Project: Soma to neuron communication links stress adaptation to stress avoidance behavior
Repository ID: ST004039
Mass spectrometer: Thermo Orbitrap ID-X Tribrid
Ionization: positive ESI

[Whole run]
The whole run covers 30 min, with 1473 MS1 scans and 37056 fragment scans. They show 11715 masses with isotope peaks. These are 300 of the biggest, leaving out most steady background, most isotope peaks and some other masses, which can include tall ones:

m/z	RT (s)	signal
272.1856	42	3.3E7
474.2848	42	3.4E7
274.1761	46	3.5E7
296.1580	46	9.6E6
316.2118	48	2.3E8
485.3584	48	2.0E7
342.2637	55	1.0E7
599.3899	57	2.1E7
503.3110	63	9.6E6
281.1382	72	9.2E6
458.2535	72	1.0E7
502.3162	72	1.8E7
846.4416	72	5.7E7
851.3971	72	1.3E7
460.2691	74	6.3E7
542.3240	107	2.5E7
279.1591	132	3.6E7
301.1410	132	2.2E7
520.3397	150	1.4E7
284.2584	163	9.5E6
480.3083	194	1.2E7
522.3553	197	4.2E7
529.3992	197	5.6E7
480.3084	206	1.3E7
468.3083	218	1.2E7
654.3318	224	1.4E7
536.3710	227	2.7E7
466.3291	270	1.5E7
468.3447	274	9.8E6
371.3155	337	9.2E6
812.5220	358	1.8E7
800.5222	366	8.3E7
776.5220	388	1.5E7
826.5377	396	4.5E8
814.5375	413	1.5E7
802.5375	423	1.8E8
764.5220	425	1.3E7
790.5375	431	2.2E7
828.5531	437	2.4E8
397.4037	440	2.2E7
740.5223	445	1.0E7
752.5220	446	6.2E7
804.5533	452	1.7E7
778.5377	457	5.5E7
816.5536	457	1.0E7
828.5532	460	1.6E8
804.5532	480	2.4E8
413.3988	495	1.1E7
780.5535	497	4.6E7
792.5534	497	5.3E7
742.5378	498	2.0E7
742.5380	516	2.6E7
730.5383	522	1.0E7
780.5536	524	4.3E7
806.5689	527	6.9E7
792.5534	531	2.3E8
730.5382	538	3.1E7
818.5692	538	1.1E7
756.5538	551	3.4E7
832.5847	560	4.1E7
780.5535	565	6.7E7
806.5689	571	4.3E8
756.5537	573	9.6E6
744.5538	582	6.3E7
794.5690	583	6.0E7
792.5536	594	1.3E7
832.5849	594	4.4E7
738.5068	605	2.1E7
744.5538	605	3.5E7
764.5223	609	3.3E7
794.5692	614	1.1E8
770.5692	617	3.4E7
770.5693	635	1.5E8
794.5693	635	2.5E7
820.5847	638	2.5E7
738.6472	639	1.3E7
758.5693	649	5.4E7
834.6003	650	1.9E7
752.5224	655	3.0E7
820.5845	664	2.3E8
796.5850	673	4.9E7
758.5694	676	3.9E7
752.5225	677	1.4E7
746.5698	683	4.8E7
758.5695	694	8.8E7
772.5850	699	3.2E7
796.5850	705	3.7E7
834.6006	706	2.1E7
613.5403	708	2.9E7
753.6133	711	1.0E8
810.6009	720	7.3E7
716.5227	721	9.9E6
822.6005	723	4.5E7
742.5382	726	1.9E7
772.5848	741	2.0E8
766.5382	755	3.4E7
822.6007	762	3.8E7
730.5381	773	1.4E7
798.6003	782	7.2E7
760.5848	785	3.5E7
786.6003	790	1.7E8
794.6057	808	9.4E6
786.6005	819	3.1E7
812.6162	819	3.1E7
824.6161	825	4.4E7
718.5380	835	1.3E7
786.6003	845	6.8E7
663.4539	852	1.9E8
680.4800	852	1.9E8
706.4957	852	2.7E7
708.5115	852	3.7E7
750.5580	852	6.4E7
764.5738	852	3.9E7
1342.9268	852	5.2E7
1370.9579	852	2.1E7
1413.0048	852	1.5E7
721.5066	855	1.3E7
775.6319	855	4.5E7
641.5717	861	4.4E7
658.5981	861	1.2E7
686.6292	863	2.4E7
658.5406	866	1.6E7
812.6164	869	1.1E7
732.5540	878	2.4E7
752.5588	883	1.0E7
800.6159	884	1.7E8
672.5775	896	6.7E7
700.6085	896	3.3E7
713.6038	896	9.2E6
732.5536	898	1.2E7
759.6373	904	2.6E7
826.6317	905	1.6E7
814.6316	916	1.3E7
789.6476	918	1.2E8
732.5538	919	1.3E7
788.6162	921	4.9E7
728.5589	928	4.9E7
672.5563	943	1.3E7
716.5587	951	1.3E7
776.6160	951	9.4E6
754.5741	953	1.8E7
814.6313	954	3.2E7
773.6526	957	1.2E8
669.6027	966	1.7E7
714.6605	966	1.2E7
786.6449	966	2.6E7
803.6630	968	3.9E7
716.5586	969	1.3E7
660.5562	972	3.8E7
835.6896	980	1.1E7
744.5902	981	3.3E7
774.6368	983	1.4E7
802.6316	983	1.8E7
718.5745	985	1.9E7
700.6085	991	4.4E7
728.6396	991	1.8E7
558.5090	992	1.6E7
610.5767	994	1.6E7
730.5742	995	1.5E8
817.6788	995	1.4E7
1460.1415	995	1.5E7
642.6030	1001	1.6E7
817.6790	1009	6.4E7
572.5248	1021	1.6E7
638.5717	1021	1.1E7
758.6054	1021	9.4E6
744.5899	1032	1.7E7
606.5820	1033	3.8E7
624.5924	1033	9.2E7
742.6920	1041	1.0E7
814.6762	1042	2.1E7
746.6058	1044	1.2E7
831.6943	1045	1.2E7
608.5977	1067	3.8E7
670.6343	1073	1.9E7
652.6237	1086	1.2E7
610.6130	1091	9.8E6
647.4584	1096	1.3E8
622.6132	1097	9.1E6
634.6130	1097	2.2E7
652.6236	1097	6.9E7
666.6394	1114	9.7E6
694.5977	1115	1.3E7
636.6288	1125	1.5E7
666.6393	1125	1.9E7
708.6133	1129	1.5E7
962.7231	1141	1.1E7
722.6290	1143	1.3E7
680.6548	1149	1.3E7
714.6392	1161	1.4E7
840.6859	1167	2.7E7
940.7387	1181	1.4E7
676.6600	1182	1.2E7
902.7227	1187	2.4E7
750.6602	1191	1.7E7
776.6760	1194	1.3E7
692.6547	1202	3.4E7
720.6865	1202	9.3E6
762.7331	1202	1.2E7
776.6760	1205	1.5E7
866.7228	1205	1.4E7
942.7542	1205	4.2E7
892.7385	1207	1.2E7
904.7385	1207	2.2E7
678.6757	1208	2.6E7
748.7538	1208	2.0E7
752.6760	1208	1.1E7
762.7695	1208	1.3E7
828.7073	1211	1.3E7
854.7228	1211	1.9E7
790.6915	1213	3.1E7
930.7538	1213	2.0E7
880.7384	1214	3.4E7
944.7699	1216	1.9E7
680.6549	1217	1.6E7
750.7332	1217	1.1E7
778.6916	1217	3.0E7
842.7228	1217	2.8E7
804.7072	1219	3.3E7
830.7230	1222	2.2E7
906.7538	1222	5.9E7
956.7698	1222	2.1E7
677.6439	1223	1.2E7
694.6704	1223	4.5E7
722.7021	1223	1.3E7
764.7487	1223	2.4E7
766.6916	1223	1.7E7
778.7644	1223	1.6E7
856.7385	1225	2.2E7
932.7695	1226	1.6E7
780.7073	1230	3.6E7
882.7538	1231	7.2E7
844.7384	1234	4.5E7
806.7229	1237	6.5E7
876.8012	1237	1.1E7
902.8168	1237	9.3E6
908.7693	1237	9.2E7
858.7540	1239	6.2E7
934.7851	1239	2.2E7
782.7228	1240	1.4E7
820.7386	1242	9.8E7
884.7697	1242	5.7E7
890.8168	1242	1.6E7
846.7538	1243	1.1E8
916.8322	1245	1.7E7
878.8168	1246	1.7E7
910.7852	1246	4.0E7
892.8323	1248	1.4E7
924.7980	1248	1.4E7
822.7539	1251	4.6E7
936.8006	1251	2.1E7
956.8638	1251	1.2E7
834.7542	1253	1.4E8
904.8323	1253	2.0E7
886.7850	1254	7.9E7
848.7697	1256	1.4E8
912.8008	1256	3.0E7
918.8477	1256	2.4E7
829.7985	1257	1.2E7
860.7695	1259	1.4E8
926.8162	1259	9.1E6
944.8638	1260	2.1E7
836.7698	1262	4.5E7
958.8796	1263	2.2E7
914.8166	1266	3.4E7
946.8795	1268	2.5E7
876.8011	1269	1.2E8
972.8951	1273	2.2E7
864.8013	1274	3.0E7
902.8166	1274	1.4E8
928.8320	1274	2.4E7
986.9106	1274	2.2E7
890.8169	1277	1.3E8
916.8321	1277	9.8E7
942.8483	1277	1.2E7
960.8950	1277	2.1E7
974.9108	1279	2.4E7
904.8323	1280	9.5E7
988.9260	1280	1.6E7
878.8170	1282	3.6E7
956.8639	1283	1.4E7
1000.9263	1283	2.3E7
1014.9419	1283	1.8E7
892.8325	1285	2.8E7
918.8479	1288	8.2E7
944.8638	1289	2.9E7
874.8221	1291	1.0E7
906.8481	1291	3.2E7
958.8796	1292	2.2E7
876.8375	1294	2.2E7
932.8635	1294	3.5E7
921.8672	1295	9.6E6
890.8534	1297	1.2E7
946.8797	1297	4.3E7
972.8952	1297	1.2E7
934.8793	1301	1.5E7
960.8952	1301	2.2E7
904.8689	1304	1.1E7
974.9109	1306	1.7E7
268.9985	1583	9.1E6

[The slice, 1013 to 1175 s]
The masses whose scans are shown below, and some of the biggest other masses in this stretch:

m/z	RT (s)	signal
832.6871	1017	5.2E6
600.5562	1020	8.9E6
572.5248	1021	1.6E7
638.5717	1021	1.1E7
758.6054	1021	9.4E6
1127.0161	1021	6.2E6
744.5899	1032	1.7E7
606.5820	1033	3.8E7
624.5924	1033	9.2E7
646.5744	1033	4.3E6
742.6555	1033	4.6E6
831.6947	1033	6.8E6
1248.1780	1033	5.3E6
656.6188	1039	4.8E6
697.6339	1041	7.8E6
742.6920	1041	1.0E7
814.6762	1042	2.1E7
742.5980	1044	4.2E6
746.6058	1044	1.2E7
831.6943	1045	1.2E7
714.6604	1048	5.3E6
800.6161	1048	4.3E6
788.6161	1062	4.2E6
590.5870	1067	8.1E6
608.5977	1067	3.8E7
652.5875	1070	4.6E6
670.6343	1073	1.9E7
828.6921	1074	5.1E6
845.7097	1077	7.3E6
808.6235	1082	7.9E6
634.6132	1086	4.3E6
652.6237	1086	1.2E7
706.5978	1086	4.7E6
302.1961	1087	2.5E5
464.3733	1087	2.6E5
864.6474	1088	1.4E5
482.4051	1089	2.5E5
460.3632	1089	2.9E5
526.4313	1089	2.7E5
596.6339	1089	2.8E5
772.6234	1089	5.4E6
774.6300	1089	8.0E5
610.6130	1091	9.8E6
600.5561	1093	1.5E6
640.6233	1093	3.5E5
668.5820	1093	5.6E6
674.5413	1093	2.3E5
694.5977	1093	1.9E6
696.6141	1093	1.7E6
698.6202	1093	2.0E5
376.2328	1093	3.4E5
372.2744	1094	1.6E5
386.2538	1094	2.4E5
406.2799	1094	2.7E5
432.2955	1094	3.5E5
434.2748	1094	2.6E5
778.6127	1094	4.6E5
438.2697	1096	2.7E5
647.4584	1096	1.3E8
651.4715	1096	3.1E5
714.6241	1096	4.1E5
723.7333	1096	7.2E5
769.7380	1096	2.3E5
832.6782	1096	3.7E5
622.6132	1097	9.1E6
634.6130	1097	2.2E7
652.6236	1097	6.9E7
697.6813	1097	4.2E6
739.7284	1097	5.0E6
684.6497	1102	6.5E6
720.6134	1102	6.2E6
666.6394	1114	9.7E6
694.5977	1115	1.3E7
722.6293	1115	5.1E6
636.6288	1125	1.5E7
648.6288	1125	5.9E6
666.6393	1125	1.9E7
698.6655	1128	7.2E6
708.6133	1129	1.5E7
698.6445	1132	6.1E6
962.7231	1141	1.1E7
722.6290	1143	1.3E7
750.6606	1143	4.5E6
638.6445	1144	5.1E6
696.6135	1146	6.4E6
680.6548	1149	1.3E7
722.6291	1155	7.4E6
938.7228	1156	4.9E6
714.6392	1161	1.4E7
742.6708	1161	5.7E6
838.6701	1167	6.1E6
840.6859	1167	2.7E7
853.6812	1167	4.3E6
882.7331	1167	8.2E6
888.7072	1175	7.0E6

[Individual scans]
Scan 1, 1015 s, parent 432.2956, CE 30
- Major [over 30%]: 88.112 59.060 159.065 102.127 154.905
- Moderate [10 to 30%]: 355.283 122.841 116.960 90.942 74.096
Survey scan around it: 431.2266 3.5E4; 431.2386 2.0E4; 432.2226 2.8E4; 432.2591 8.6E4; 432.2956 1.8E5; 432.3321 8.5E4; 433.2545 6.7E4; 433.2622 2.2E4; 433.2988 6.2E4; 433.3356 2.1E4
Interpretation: Tentative composition C22H42NO7+. A better scan would help confirm this. The spectrum may be mixed.
Peak assignments: 355.283 C21H39O4+ | 159.065 C7H11O4+ | 102.127 C6H16N+ | 88.112 C5H14N+ | 74.096 C4H12N+

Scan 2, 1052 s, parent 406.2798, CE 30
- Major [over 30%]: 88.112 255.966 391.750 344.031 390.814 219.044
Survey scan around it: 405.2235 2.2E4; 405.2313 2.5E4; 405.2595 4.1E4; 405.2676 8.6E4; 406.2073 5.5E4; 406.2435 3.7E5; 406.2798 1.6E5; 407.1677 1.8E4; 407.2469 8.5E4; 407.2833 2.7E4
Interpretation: Tentative composition C20H40NO7+. A better scan would help confirm this. Much of the strong signal is not assigned to this ion. The spectrum may be mixed.

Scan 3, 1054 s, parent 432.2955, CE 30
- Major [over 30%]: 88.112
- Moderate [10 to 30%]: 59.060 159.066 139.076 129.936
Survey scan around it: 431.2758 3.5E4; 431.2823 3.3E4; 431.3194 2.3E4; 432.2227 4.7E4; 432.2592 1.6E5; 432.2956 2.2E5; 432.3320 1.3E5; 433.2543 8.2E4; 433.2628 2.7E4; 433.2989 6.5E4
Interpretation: Tentative composition C22H42NO7+. A better scan would help confirm this. The spectrum may be mixed.
Peak assignments: 159.066 C7H11O4+ | 139.076 C8H11O2+ | 88.112 C5H14N+

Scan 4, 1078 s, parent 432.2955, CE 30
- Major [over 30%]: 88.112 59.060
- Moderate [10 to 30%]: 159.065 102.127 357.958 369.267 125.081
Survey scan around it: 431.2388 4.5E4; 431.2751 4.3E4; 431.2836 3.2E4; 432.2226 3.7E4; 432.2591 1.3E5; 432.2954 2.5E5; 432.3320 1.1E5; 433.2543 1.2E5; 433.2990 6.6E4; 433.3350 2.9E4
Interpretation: Tentative composition C22H42NO7+. A better scan would help confirm this. The spectrum may be mixed.
Peak assignments: 159.065 C7H11O4+ | 102.127 C6H16N+ | 88.112 C5H14N+

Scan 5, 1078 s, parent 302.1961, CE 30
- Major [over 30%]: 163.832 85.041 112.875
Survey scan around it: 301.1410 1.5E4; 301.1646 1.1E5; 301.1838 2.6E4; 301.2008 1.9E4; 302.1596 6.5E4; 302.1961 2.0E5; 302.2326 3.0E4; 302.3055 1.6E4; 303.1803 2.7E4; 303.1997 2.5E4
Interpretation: Tentative composition C15H28NO5+. A better scan would help confirm this. Much of the strong signal is not assigned to this ion.

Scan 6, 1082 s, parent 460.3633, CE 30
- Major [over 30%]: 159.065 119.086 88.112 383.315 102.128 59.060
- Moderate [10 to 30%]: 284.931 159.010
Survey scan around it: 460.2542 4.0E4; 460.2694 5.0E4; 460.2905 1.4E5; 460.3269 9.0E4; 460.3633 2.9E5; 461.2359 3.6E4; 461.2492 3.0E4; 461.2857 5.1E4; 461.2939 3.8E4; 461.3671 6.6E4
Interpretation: Composition C25H50NO6+; not identified further.
Peak assignments: 383.315 C23H43O4+ | 159.065 C7H11O4+ | 119.086 C9H11+

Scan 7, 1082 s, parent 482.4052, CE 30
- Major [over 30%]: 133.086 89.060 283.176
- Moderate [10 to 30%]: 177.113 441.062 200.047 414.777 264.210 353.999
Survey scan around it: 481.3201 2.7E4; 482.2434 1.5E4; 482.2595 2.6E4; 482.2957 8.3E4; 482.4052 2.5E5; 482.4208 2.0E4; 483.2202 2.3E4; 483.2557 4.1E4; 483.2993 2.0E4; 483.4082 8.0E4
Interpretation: C25H56NO7+; most likely C25H52O7 as [M+NH4]+. No structure assigned. Class: Organooxygen compounds.
Possible structures for C25H52O7 [M+NH4]+ (probability): 28% CCCCCCCCCCCCCOCCOCCOCCOCCOCCOCCO | 6% CCCCCCCCCCCC(C)OCCOCCOCCOCCOCCOCCO (in silico) | 66% none of these
Peak assignments: 283.176 C12H27O7+

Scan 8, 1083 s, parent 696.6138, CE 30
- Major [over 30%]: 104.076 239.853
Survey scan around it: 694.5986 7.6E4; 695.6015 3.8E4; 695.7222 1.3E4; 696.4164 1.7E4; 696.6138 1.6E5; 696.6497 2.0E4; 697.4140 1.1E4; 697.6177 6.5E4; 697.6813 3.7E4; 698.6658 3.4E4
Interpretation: Tentative composition C42H82NO6+. Another ion of the same compound would help confirm this. Much of the strong signal is not assigned to this ion.

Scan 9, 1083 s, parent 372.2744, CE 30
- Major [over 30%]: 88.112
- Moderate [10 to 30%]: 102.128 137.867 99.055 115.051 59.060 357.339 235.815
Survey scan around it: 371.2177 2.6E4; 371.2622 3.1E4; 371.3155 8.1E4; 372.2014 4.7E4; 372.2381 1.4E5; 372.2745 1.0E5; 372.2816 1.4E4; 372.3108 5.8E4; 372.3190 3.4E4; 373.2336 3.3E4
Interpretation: Tentative composition C20H38NO5+. A better scan would help confirm this. The spectrum may be mixed.

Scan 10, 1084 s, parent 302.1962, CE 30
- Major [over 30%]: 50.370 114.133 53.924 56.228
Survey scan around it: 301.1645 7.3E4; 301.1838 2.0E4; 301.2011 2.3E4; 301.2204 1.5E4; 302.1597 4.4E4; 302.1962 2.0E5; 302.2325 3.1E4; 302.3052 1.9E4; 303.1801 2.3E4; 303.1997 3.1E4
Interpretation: Tentative composition C15H28NO5+. A better scan would help confirm this. Much of the strong signal is not assigned to this ion.

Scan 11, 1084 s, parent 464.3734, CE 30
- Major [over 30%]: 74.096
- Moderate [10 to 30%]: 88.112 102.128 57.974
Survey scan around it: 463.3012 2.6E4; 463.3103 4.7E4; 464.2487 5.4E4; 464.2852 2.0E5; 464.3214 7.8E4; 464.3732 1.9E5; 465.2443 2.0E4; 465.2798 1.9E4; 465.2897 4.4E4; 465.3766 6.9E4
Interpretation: Composition C28H50NO4+; not identified further.
Peak assignments: 102.128 C6H16N+ | 88.112 C5H14N+ | 74.096 C4H12N+

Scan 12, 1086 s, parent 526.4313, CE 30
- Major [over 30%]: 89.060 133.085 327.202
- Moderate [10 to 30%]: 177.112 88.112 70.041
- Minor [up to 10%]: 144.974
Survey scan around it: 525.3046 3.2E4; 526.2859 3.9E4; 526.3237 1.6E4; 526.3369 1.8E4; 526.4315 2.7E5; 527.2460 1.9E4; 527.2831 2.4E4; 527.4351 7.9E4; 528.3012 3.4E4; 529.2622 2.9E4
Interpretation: C27H60NO8+; most likely C27H56O8 as [M+NH4]+. No structure assigned. Class: Organooxygen compounds.
Possible structures for C27H56O8 [M+NH4]+ (probability): 19% CCCCCCCCCCCCCOCCOCCOCCOCCOCCOCCOCCO | 10% CCCCCCCCCCCC(C)OCCOCCOCCOCCOCCOCCOCCO (in silico) | 71% none of these
Peak assignments: 327.202 C14H31O8+

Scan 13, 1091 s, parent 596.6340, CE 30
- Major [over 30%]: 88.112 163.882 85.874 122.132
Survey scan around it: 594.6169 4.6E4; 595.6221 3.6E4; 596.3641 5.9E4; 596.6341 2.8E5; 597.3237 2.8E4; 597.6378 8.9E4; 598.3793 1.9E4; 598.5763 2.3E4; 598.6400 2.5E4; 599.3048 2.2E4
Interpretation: Tentative composition C39H82NO2+. Much of the strong signal is not assigned to this ion.

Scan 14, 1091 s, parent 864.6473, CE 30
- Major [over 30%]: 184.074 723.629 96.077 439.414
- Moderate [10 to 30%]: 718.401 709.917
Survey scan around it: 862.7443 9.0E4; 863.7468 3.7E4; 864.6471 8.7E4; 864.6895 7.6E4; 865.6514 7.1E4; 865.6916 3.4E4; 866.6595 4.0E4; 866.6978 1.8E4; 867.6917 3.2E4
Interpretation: Tentative composition C50H91NO8P+. Class: Glycerophospholipids.
Peak assignments: 723.629 C48H83O4+ | 439.414 C28H55O3+ | 184.074 C5H15NO4P+

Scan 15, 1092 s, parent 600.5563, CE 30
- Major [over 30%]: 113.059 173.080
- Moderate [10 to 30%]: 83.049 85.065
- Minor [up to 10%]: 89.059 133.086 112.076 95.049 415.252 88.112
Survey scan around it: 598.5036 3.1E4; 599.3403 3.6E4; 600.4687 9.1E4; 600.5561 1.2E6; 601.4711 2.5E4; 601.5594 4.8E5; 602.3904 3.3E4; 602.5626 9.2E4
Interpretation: Tentative composition C36H74NO5+.
Peak assignments: 173.080 C8H13O4+ | 113.059 C6H9O2+ | 85.065 C5H9O+ | 83.049 C5H7O+

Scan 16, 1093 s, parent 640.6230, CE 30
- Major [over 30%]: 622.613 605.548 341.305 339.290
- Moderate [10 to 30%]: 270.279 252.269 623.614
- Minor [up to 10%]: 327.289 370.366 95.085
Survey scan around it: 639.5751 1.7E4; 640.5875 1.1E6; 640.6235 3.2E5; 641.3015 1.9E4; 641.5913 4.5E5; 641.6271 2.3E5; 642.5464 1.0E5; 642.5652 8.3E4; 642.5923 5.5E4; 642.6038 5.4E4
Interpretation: C40H82NO4+; most likely C40H81NO4 as [M+H]+. No structure assigned. Class: Sphingolipids.
Peak assignments: 622.613 C40H80NO3+ | 370.366 C23H48NO2+ | 341.305 C21H41O3+ | 327.289 C20H39O3+ | 270.279 C17H36NO+ | 252.269 C17H34N+ | 95.085 C7H11+

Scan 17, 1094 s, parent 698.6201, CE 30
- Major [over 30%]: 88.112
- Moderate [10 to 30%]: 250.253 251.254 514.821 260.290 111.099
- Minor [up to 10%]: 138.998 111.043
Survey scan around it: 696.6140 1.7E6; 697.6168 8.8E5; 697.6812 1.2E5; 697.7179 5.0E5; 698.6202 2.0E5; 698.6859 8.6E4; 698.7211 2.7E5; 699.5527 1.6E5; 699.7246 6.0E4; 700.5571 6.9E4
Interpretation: By mass alone: 111.043 C6H7O2+, 88.112 C5H14N+. Candidate ion formulas, none certain: C42H85NO4P+ 0.12. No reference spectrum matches. The spectrum may be mixed.

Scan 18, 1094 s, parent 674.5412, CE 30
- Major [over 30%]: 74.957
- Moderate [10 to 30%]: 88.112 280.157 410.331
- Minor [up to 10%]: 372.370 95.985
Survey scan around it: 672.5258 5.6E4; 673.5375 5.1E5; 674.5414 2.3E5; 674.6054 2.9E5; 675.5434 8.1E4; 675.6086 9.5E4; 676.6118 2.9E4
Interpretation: Composition C40H74NaO6+; not identified further. What was isolated is the M+1 isotope of that ion. The spectrum may be mixed.

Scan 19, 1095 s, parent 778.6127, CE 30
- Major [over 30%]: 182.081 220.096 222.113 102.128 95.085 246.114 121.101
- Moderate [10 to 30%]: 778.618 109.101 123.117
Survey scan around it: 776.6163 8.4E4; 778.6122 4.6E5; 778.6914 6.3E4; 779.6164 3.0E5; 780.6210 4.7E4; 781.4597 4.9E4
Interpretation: By mass alone: 123.117 C9H15+, 121.101 C9H13+, 109.101 C8H13+, 102.128 C6H16N+, 95.085 C7H11+. Formula: undetermined. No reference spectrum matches.

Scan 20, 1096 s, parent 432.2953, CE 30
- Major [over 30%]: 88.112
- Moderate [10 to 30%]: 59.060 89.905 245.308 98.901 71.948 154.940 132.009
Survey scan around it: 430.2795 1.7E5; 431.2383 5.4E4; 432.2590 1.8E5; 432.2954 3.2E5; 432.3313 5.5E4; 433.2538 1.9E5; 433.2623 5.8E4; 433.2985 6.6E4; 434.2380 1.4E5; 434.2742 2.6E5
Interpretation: Tentative composition C22H42NO7+. A better scan would help confirm this.
Peak assignments: 88.112 C5H14N+

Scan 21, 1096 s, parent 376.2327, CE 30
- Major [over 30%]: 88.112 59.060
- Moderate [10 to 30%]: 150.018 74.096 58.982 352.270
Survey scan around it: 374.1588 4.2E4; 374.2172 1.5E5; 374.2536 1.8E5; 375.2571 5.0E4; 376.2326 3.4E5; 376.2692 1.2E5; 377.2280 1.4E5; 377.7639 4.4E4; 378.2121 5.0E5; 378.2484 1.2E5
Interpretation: Tentative composition C18H34NO7+. Another ion of the same compound would help confirm this.
Peak assignments: 150.018 C7H4NO3+ | 88.112 C5H14N+ | 74.096 C4H12N+

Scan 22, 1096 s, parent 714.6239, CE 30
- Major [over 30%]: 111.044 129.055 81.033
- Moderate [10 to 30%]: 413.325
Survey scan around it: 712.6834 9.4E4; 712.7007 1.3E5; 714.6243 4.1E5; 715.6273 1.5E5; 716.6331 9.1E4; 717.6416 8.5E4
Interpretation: C42H84NO7+; most likely C42H80O7 as [M+NH4]+. No structure assigned.
Peak assignments: 413.325 C24H45O5+ | 129.055 C6H9O3+ | 111.044 C6H7O2+ | 81.033 C5H5O+

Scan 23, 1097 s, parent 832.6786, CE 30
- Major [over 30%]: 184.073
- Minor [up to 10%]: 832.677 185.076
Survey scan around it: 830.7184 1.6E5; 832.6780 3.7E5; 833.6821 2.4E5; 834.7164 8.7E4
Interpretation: Lipid PC 39:0 (C47H94NO8P, [M+H]+); chains and positions are not fixed.
Peak assignments: 832.677 C47H95NO8P+ precursor | 184.073 C5H15NO4P+

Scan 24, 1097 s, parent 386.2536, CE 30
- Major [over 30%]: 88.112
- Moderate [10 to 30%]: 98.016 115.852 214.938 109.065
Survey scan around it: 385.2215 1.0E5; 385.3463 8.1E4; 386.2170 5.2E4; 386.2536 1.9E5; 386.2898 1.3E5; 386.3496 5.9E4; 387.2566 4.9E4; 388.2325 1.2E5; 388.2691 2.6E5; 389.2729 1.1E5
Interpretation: Tentative composition C20H36NO6+. A better scan would help confirm this. The spectrum may be mixed.
Peak assignments: 109.065 C7H9O+ | 88.112 C5H14N+

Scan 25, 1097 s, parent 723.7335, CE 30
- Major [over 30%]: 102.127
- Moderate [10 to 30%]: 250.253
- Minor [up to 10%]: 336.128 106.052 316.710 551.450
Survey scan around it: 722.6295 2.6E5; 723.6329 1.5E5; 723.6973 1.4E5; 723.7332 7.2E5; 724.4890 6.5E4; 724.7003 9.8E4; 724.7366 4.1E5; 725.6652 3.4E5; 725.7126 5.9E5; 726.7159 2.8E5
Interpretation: Candidate ion formulas, none certain: C46H95N2O3+ 0.82. If right, neutral C46H94N2O3, [M+H]+. Assuming C46H95N2O3+: fragments: 250.253 C17H32N+, 102.127 C6H16N+. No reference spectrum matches.

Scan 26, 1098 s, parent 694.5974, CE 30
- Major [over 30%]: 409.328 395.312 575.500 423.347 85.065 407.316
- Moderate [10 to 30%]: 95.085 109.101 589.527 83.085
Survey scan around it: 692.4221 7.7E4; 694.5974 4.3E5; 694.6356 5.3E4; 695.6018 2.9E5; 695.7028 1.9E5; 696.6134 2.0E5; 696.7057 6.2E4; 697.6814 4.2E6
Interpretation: Composition C42H80NO6+; not identified further.

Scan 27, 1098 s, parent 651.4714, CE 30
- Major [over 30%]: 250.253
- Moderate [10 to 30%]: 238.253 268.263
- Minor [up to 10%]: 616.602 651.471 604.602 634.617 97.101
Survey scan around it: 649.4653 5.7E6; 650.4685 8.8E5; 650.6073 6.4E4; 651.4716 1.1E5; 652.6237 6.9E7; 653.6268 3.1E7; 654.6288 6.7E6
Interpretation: Candidate ion formulas, none certain: C33H68N2O8P+ 0.13. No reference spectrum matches. The spectrum may be mixed.

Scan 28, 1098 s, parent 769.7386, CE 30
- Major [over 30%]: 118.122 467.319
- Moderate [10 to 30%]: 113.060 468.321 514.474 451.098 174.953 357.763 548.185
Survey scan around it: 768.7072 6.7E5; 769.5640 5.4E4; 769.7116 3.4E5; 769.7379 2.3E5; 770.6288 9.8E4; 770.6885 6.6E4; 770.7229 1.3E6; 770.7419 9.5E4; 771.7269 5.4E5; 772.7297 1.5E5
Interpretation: By mass alone: 118.122 C6H16NO+, 113.060 C6H9O2+. Formula: undetermined. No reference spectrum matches. The spectrum may be mixed.

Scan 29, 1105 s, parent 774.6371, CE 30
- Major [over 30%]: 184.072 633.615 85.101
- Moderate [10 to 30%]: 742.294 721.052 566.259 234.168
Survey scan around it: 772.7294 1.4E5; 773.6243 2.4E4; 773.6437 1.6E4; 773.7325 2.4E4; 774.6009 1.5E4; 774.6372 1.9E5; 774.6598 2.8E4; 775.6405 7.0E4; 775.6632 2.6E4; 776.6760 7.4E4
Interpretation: Tentative composition C44H89NO7P+.

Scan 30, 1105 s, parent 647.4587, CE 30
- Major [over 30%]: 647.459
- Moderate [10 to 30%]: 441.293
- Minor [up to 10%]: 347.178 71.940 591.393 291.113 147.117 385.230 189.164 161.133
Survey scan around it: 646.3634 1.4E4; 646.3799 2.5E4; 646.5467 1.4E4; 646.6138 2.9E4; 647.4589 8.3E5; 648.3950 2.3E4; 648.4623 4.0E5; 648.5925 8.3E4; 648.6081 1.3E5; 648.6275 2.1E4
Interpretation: Composition C42H64O3P+; not identified further.

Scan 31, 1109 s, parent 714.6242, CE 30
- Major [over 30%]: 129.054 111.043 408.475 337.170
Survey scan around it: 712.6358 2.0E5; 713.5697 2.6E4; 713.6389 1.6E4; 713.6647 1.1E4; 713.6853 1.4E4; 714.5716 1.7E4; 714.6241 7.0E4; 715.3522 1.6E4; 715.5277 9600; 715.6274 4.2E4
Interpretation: Tentative composition C42H84NO7+.
Peak assignments: 129.054 C6H9O3+ | 111.043 C6H7O2+

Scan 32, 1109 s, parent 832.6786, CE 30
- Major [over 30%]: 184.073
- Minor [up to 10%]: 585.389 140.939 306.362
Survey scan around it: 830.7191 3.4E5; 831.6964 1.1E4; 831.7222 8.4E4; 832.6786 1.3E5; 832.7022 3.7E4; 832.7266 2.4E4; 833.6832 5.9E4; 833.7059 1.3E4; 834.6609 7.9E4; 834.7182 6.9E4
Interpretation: Likely the lipid PC 39:0 (C47H94NO8P, [M+H]+).
Peak assignments: 184.073 C5H15NO4P+

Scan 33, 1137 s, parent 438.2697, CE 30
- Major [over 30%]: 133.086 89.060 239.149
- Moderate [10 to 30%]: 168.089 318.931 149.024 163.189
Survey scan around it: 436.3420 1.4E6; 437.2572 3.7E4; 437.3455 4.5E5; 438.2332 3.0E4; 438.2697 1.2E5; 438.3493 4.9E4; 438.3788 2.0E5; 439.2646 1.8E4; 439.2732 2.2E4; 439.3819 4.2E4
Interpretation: Tentative composition C20H40NO9+. Another ion of the same compound would help confirm this. The spectrum may be mixed.
Peak assignments: 239.149 C10H23O6+ | 133.086 C6H13O3+ | 89.060 C4H9O2+

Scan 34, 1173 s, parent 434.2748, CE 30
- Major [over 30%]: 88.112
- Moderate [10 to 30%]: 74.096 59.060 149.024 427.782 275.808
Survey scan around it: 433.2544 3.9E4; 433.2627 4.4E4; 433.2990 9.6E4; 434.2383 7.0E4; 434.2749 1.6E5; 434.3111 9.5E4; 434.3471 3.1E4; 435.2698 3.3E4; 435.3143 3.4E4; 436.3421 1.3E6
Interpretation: By mass alone: 88.112 C5H14N+, 74.096 C4H12N+, 59.060 C2H7N2+. Formula: undetermined. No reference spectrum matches. The spectrum may be mixed.

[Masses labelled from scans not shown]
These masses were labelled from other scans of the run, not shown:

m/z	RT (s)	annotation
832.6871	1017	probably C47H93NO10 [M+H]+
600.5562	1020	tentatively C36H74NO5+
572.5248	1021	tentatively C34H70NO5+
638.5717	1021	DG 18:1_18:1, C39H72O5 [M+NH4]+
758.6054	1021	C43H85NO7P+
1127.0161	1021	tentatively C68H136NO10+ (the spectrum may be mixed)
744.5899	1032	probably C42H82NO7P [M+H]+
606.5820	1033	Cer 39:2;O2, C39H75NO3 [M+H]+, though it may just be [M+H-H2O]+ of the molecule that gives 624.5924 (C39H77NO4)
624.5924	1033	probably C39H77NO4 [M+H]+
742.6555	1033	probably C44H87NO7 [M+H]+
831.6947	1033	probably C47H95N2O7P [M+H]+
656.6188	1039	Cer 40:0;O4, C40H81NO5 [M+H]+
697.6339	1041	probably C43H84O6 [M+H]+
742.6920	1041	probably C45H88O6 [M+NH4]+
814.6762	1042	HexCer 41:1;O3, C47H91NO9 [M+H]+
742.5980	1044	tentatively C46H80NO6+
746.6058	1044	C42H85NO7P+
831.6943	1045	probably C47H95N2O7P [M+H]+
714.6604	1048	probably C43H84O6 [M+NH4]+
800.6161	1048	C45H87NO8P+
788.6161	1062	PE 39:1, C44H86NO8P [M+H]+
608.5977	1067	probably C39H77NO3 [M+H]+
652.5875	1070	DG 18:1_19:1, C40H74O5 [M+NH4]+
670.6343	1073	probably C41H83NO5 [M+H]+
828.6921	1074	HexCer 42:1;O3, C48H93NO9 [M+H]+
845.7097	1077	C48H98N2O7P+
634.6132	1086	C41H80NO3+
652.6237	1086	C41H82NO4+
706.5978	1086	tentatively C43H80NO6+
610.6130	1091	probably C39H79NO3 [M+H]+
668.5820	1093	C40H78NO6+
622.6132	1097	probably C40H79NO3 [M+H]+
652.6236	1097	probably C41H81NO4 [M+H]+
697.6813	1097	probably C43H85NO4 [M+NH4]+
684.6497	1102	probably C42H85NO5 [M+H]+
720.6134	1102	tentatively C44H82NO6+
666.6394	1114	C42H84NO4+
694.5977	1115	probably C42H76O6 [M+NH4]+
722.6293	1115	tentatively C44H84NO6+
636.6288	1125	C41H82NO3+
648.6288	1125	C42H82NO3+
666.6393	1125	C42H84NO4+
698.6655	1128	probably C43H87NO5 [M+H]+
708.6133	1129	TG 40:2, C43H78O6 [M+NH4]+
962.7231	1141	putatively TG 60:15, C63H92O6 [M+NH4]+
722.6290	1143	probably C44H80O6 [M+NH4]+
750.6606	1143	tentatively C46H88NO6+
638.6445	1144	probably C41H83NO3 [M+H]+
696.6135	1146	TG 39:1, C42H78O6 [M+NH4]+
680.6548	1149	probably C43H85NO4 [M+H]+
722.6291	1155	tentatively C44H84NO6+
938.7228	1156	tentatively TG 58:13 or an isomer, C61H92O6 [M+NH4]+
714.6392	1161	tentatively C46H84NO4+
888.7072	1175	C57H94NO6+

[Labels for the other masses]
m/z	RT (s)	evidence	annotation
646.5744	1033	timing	probably [M+Na]+ of the molecule that gives 624.5924 (C39H77NO4)
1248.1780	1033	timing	probably [2M+H]+ of the molecule that gives 624.5924 (C39H77NO4)
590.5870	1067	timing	probably [M+H-H2O]+ of the molecule that gives 608.5977 (C39H77NO3)
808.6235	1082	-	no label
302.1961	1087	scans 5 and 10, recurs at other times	tentatively C15H28NO5+ (the spectrum may be mixed) (perhaps background, or a peak's tail)
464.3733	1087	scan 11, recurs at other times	C28H50NO4+ (perhaps background, or a peak's tail)
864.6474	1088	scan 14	tentatively C50H91NO8P+
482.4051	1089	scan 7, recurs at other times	probably C25H52O7 [M+NH4]+ (perhaps background, or a peak's tail)
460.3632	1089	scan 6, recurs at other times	C25H50NO6+ (perhaps background, or a peak's tail)
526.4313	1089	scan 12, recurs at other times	probably C27H56O8 [M+NH4]+ (perhaps background, or a peak's tail)
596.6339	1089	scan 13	tentatively C39H82NO2+ (the spectrum may be mixed)
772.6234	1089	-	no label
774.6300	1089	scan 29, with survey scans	probably an isotope peak of 772.6234, and not the ion that its scan alone suggests
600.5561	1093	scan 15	tentatively C36H74NO5+
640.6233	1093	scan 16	probably C40H81NO4 [M+H]+
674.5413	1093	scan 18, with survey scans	probably an isotope peak of 673.5375
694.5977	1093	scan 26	probably C42H80NO6+
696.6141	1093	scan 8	tentatively C42H82NO6+ (the spectrum may be mixed)
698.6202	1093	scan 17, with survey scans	probably an isotope peak of 696.6141
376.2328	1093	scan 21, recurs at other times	tentatively C18H34NO7+ (perhaps background, or a peak's tail)
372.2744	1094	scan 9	tentatively C20H38NO5+ (the spectrum may be mixed)
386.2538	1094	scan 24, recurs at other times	tentatively C20H36NO6+ (the spectrum may be mixed) (perhaps background, or a peak's tail)
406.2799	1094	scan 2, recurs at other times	tentatively C20H40NO7+ (the spectrum may be mixed) (perhaps background, or a peak's tail)
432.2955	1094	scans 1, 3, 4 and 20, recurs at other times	tentatively C22H42NO7+ (the spectrum may be mixed) (perhaps background, or a peak's tail)
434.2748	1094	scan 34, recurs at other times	no label (perhaps background, or a peak's tail)
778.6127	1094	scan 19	no label
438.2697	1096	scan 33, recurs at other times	tentatively C20H40NO9+ (the spectrum may be mixed) (perhaps background, or a peak's tail)
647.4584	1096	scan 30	probably C42H64O3P+
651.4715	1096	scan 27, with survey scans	probably an isotope peak of 647.4584
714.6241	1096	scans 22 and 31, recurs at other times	probably C42H80O7 [M+NH4]+ (perhaps background, or a peak's tail)
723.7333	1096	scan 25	no label
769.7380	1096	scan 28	no label
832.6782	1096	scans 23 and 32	PC 39:0, C47H94NO8P [M+H]+
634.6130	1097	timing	probably [M+H-H2O]+ of the molecule that gives 652.6236 (C41H81NO4)
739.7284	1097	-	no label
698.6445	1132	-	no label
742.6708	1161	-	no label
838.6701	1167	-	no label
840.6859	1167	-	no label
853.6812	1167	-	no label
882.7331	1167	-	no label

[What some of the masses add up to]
- At 1033 s, 3 masses probably come from one molecule, C39H77NO4: 624.5924 [M+H]+, 646.5744 [M+Na]+ and 1248.1780 [2M+H]+.
- At 1067 s, 2 masses probably come from one molecule, C39H77NO3: 608.5977 [M+H]+ and 590.5870 [M+H-H2O]+.
- At 1097 s, 2 masses probably come from one molecule, C41H81NO4: 652.6236 [M+H]+ and 634.6130 [M+H-H2O]+.